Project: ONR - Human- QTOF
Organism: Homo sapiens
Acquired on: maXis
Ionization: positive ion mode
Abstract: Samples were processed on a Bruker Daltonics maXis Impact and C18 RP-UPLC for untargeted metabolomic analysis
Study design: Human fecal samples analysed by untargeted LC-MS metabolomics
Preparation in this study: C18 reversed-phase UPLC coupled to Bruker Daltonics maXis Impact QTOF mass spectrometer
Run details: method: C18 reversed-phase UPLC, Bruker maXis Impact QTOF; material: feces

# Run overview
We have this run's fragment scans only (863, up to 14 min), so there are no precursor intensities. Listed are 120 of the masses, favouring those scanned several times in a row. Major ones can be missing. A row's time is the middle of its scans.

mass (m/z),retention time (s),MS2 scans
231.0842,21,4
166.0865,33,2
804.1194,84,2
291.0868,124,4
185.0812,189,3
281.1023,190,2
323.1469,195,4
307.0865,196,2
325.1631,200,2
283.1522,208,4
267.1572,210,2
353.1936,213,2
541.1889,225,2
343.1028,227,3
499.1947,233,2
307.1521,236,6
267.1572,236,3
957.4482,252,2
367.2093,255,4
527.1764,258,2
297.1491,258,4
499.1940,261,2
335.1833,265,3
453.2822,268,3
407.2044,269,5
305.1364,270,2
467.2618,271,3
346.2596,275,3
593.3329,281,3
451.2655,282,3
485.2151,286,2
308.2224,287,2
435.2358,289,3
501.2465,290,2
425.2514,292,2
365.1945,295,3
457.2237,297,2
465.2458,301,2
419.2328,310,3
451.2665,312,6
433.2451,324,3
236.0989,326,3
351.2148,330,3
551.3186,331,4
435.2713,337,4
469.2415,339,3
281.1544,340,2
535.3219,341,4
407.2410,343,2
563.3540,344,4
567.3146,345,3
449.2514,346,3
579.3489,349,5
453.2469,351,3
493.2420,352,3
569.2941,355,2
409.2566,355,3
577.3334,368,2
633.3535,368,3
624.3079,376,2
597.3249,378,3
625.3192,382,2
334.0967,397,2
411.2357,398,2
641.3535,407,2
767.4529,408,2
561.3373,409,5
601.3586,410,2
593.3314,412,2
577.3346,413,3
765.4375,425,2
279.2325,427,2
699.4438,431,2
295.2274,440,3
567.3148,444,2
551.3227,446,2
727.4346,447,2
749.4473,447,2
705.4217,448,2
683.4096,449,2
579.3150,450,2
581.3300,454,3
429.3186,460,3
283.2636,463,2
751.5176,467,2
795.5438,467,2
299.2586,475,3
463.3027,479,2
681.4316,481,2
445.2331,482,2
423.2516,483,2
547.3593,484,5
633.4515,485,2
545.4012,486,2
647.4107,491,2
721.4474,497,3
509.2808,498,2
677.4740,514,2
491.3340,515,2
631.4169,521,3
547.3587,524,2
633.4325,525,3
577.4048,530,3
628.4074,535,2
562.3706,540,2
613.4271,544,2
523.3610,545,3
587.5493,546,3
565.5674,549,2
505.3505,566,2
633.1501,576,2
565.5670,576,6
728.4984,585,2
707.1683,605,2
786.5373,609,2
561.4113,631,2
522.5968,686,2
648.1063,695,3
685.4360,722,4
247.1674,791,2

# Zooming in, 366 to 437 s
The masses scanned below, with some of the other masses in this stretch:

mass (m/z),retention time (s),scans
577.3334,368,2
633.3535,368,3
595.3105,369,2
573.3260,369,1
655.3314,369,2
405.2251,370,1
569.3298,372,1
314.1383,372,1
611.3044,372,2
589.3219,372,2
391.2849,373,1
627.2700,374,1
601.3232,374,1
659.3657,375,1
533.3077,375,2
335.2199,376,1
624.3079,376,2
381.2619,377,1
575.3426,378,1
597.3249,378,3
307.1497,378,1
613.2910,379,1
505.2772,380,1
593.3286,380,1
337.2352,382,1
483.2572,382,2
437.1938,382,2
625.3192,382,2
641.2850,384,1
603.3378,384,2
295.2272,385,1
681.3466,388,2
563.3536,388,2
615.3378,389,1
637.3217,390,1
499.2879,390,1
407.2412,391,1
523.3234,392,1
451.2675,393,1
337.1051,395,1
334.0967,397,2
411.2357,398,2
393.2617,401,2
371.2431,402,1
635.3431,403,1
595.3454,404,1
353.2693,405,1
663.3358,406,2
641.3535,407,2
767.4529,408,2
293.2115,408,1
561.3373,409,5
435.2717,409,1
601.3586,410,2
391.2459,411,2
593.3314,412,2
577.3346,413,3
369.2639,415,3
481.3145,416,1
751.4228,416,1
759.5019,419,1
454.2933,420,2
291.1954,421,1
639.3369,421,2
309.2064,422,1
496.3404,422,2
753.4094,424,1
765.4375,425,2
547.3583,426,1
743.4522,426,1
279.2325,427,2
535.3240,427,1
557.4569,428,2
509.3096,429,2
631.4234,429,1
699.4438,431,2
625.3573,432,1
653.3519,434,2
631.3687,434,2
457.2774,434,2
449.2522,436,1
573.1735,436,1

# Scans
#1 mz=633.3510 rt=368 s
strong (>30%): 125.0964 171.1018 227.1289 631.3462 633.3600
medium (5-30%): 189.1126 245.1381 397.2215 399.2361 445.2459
Low-mass fragments fit 171.1018 C9H15O3+, 125.0964 C8H13O+. No formula scored well. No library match.

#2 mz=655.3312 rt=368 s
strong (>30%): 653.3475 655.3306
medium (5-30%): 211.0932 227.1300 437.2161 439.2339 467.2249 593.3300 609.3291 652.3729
Tentative composition C31H52NaO13+.

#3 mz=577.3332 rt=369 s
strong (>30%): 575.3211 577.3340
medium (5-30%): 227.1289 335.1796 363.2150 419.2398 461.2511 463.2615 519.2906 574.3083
No formula scored well. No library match.

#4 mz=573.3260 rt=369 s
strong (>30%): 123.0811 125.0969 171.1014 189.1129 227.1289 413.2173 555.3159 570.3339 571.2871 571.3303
Losses from the precursor: H2O to 555.3159. Low-mass fragments fit 171.1014 C9H15O3+, 123.0811 C8H11O+. No formula scored well. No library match.

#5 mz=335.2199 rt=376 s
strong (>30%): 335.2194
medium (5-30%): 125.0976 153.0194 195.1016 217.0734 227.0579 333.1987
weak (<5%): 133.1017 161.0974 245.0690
Tentative composition C18H32NaO4+.

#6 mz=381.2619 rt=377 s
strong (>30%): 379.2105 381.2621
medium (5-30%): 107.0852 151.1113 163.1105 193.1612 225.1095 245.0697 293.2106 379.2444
No formula scored well. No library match.

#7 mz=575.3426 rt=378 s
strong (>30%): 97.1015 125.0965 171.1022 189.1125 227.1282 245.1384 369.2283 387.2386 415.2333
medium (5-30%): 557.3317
Tentative composition C29H51O11+.
Peaks: 557.3317 C29H49O10+; 415.2333 C21H35O8+; 387.2386 C20H35O7+; 369.2283 C20H33O6+; 245.1384 C12H21O5+; 227.1282 C12H19O4+; 189.1125 C9H17O4+; 171.1022 C9H15O3+; 125.0965 C8H13O+; 97.1015 C7H13+

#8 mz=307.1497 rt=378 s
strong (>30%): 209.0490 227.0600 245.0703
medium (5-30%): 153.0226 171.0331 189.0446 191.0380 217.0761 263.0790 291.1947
Likely calcium adduct ion: CaC12H29NO3S+. Confidence 0.56.

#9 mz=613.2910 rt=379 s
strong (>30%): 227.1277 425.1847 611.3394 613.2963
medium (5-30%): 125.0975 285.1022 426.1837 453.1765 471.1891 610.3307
No formula scored well. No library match.

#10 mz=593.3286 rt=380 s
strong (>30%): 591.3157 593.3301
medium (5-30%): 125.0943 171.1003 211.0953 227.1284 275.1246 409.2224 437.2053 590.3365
No formula scored well. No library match.

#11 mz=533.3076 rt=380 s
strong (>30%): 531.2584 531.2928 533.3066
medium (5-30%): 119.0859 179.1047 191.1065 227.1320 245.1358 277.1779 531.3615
Low-mass fragments fit 119.0859 C9H11+. No formula scored well. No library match.

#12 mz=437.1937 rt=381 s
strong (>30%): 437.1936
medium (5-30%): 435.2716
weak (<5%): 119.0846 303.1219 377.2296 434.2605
Tentative composition C24H30NaO6+. A better scan would help confirm this.

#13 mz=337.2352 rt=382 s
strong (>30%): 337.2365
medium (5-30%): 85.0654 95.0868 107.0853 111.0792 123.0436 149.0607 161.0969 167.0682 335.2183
Low-mass fragments fit 107.0853 C8H11+, 85.0654 C5H9O+. No formula scored well. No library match.

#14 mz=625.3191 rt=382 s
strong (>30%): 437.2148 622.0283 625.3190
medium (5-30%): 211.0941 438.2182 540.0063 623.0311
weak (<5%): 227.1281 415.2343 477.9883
Composition C30H50NaO12+; not identified further.

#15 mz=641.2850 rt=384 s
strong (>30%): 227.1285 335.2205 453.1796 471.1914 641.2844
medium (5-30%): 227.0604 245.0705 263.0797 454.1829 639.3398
No formula scored well. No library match.

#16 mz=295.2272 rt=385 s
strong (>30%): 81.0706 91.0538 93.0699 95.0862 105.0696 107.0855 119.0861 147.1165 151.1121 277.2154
Ion C18H31O3+, likely [M+H]+ of C18H30O3; structure open. Confidence 0.94.
Peaks: 151.1121 C10H15O+; 147.1165 C11H15+; 119.0861 C9H11+; 107.0855 C8H11+; 105.0696 C8H9+; 95.0862 C7H11+; 93.0699 C7H9+; 91.0538 C7H7+; 81.0706 C6H9+

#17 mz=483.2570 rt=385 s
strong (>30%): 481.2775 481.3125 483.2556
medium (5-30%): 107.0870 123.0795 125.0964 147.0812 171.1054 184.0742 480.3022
Composition C23H40NaO9+; not identified further. A better scan would help confirm this.

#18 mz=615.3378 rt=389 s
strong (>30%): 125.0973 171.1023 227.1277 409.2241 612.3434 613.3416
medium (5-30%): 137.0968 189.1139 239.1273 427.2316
Low-mass fragments fit 171.1023 C9H15O3+, 137.0968 C9H13O+. No formula scored well. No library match.

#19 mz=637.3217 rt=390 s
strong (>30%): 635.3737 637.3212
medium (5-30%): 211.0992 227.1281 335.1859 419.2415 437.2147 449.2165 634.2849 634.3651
No formula scored well. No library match.

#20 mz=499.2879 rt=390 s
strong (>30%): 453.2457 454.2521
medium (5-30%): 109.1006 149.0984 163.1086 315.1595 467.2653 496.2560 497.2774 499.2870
Losses from the precursor: C2H6O to 453.2457. No formula scored well. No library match.

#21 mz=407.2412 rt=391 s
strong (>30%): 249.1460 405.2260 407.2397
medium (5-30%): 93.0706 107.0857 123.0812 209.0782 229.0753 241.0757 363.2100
Tentative composition C21H36NaO6+.

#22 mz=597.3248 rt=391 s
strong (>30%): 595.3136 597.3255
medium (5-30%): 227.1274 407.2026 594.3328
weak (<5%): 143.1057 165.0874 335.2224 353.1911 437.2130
Tentative composition C29H50NaO11+. This ion alone may not settle the call.

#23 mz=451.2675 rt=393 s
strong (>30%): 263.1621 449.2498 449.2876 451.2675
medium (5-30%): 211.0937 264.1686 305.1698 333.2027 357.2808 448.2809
No formula scored well. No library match.

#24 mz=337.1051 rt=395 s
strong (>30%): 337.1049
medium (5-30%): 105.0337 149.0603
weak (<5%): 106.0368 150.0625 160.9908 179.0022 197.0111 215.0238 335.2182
[M+Na]+ of C18H18O5, probably Diethylene glycol dibenzoate, O=C(OCCOCCOC(=O)c1ccccc1)c1ccccc1. Confidence 0.87.
Chance of each structure for C18H18O5 [M+Na]+: Diethylene glycol dibenzoate, O=C(OCCOCCOC(=O)c1ccccc1)c1ccccc1 87%; other 13%
Peaks: 337.1049 C18H18NaO5+ precursor; 149.0603 C9H9O2+; 105.0337 C7H5O+ benzoyl

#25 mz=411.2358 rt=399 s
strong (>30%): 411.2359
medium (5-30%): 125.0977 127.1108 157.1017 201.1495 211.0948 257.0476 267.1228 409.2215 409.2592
Tentative composition C20H36NaO7+.
Peaks: 411.2359 C20H36NaO7+ precursor; 211.0948 C9H16NaO4+; 201.1495 C11H21O3+; 157.1017 C12H13+

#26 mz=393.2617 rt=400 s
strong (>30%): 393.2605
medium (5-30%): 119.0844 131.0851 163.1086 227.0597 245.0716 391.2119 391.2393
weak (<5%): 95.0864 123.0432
Tentative composition C21H38NaO5+. This spectrum alone may not be enough to confirm it.

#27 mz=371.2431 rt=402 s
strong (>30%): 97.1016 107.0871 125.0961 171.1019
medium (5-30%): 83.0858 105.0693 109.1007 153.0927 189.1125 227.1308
Ion C20H35O6+, likely [M+H]+ of C20H34O6; structure open. A better scan would help confirm this. Confidence 0.76.
Peaks: 189.1125 C9H17O4+; 171.1019 C9H15O3+; 125.0961 C8H13O+; 109.1007 C8H13+; 105.0693 C8H9+; 97.1016 C7H13+; 83.0858 C6H11+

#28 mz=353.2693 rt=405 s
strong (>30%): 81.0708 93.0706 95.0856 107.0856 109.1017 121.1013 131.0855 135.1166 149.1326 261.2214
A weak lead: MG 18:3, C21H36O4, [M+H]+. Confidence 0.56.
Peaks: 261.2214 C18H29O+; 149.1326 C11H17+; 135.1166 C10H15+; 131.0855 C10H11+; 121.1013 C9H13+; 109.1017 C8H13+; 107.0856 C8H11+; 95.0856 C7H11+; 93.0706 C7H9+; 81.0708 C6H9+

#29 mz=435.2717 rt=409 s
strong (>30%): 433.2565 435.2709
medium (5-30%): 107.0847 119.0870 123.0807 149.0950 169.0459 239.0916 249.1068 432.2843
Low-mass fragments fit 123.0807 C8H11O+. No formula scored well. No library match.

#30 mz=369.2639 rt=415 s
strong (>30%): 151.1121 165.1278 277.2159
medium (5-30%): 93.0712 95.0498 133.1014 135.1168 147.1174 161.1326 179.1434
Likely the lipid MG 18:3;O (C21H36O5, [M+H]+). Confidence 0.71.
Peaks: 277.2159 C18H29O2+; 179.1434 C12H19O+; 165.1278 C11H17O+; 161.1326 C12H17+; 151.1121 C10H15O+; 147.1174 C11H15+; 135.1168 C10H15+; 133.1014 C10H13+; 95.0498 C6H7O+

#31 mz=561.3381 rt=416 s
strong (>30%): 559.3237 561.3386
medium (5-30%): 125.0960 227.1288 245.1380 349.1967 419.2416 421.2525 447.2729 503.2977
Low-mass fragments fit 125.0960 C8H13O+. No formula scored well. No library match.

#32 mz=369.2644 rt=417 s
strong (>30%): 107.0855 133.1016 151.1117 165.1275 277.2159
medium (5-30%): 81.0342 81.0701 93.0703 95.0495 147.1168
Likely the lipid MG 18:3;O (C21H36O5, [M+H]+). Confidence 0.73.
Peaks: 277.2159 C18H29O2+; 165.1275 C11H17O+; 151.1117 C10H15O+; 147.1168 C11H15+; 133.1016 C10H13+; 107.0855 C8H11+; 95.0495 C6H7O+; 93.0703 C7H9+; 81.0701 C6H9+; 81.0342 C5H5O+

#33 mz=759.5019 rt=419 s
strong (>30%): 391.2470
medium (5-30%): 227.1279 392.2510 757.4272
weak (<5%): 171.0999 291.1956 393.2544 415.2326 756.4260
Appears at about the same time as scan 30, and the two masses fit one molecule, C21H36O5, as [M+H]+ there and [2M+Na]+ here. A weak lead: MG 18:3;O, C21H36O5, [2M+Na]+. This ion alone may not settle the call. Confidence 0.63.
Peaks: 391.2470 C21H36NaO5+; 227.1279 C12H19O4+

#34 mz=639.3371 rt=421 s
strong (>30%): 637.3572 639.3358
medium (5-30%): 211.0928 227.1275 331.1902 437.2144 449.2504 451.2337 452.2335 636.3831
No formula scored well. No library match.

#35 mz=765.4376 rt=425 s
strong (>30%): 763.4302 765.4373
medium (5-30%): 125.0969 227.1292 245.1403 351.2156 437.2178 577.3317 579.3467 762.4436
No formula scored well. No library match.

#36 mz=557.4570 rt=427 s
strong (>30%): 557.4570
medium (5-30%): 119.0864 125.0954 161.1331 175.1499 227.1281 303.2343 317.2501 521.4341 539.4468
Tentative composition C36H61O4+. Confidence 0.81.
Peaks: 557.4570 C36H61O4+ precursor; 539.4468 C36H59O3+; 227.1281 C12H19O4+; 161.1331 C12H17+; 125.0954 C8H13O+; 119.0864 C9H11+

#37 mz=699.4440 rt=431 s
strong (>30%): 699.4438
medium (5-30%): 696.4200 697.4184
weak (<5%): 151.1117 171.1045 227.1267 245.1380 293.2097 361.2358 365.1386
Low-mass fragments fit 151.1117 C10H15O+. No formula scored well. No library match.

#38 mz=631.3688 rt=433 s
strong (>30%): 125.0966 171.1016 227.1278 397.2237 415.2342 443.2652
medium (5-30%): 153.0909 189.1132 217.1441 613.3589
Ion C32H55O12+, likely [M+H]+ of C32H54O12; structure open. Confidence 0.77.
Peaks: 613.3589 C32H53O11+; 443.2652 C23H39O8+; 415.2342 C21H35O8+; 397.2237 C21H33O7+; 227.1278 C12H19O4+; 217.1441 C11H21O4+; 189.1132 C9H17O4+; 171.1016 C9H15O3+; 153.0909 C9H13O2+; 125.0966 C8H13O+

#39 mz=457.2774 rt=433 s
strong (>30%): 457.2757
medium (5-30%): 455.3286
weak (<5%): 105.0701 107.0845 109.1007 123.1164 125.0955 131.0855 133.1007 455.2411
Low-mass fragments fit 131.0855 C10H11+, 105.0701 C8H9+. No formula scored well. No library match.

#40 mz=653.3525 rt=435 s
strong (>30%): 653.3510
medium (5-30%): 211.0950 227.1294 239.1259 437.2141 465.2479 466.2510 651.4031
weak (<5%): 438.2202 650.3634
Elutes with scan 38, and together they fit one molecule, C32H54O12, as [M+H]+ there and [M+Na]+ here. That would make the ion C32H54NaO12+.

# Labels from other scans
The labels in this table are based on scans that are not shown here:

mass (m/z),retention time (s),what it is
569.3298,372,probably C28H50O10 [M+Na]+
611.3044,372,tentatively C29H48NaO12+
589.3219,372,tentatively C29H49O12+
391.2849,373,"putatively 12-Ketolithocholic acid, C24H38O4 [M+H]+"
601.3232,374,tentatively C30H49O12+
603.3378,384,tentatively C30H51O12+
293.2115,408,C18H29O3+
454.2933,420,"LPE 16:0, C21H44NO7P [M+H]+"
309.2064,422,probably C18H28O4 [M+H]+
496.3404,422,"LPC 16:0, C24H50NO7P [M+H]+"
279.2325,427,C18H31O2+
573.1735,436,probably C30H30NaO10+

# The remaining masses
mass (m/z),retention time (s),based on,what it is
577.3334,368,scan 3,unknown
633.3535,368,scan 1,unknown
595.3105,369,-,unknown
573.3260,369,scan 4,unknown
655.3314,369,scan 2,tentatively C31H52NaO13+
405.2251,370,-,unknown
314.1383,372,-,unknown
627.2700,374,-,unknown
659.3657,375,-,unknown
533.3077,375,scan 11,unknown
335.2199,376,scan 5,tentatively C18H32NaO4+
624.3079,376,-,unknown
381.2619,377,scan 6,unknown
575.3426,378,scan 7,tentatively C29H51O11+
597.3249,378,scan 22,tentatively C29H50NaO11+
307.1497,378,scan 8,probably a calcium adduct ion
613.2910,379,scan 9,unknown
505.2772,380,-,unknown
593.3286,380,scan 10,unknown
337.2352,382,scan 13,unknown
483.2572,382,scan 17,probably C23H40NaO9+
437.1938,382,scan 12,tentatively C24H30NaO6+
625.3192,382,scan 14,probably C30H50NaO12+
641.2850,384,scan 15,unknown
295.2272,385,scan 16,probably C18H30O3 [M+H]+
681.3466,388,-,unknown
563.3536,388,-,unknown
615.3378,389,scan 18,unknown
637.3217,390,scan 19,unknown
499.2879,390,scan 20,unknown
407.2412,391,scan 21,tentatively C21H36NaO6+
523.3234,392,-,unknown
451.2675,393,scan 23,unknown
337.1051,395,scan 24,"likely Diethylene glycol dibenzoate, C18H18O5 [M+Na]+, usually a lab contaminant"
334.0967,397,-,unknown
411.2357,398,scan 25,tentatively C20H36NaO7+
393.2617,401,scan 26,tentatively C21H38NaO5+
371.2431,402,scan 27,probably C20H34O6 [M+H]+
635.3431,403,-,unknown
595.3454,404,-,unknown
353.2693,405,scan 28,"tentatively MG 18:3, C21H36O4 [M+H]+"
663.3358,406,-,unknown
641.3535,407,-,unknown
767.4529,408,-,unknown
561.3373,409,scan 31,unknown
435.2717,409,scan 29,unknown
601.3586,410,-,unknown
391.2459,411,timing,probably [M+Na]+ of the molecule that gives 369.2639 (likely MG 18:3;O)
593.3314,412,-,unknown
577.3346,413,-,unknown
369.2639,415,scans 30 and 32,"likely MG 18:3;O, C21H36O5 [M+H]+"
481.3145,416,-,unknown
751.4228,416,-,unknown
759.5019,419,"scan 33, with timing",probably [2M+Na]+ of the molecule that gives 369.2639 (likely MG 18:3;O)
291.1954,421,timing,probably [M+H-H2O]+ of the molecule that gives 309.2064 (C18H28O4)
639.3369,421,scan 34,unknown
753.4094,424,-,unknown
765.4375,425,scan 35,unknown
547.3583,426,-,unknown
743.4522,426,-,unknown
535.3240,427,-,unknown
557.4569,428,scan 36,tentatively C36H61O4+
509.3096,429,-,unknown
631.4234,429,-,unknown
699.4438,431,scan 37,unknown
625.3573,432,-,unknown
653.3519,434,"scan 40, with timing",probably [M+Na]+ of the molecule that gives 631.3687 (C32H54O12)
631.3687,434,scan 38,probably C32H54O12 [M+H]+
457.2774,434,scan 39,unknown
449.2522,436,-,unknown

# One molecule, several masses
- At 415 s, 3 masses probably come from one molecule, likely MG 18:3;O (C21H36O5): 369.2639 [M+H]+, 391.2459 [M+Na]+ and 759.5019 [2M+Na]+.
- At 422 s, 2 masses probably come from one molecule, C18H28O4: 309.2064 [M+H]+ and 291.1954 [M+H-H2O]+.
- At 434 s, 2 masses probably come from one molecule, C32H54O12: 631.3687 [M+H]+ and 653.3519 [M+Na]+.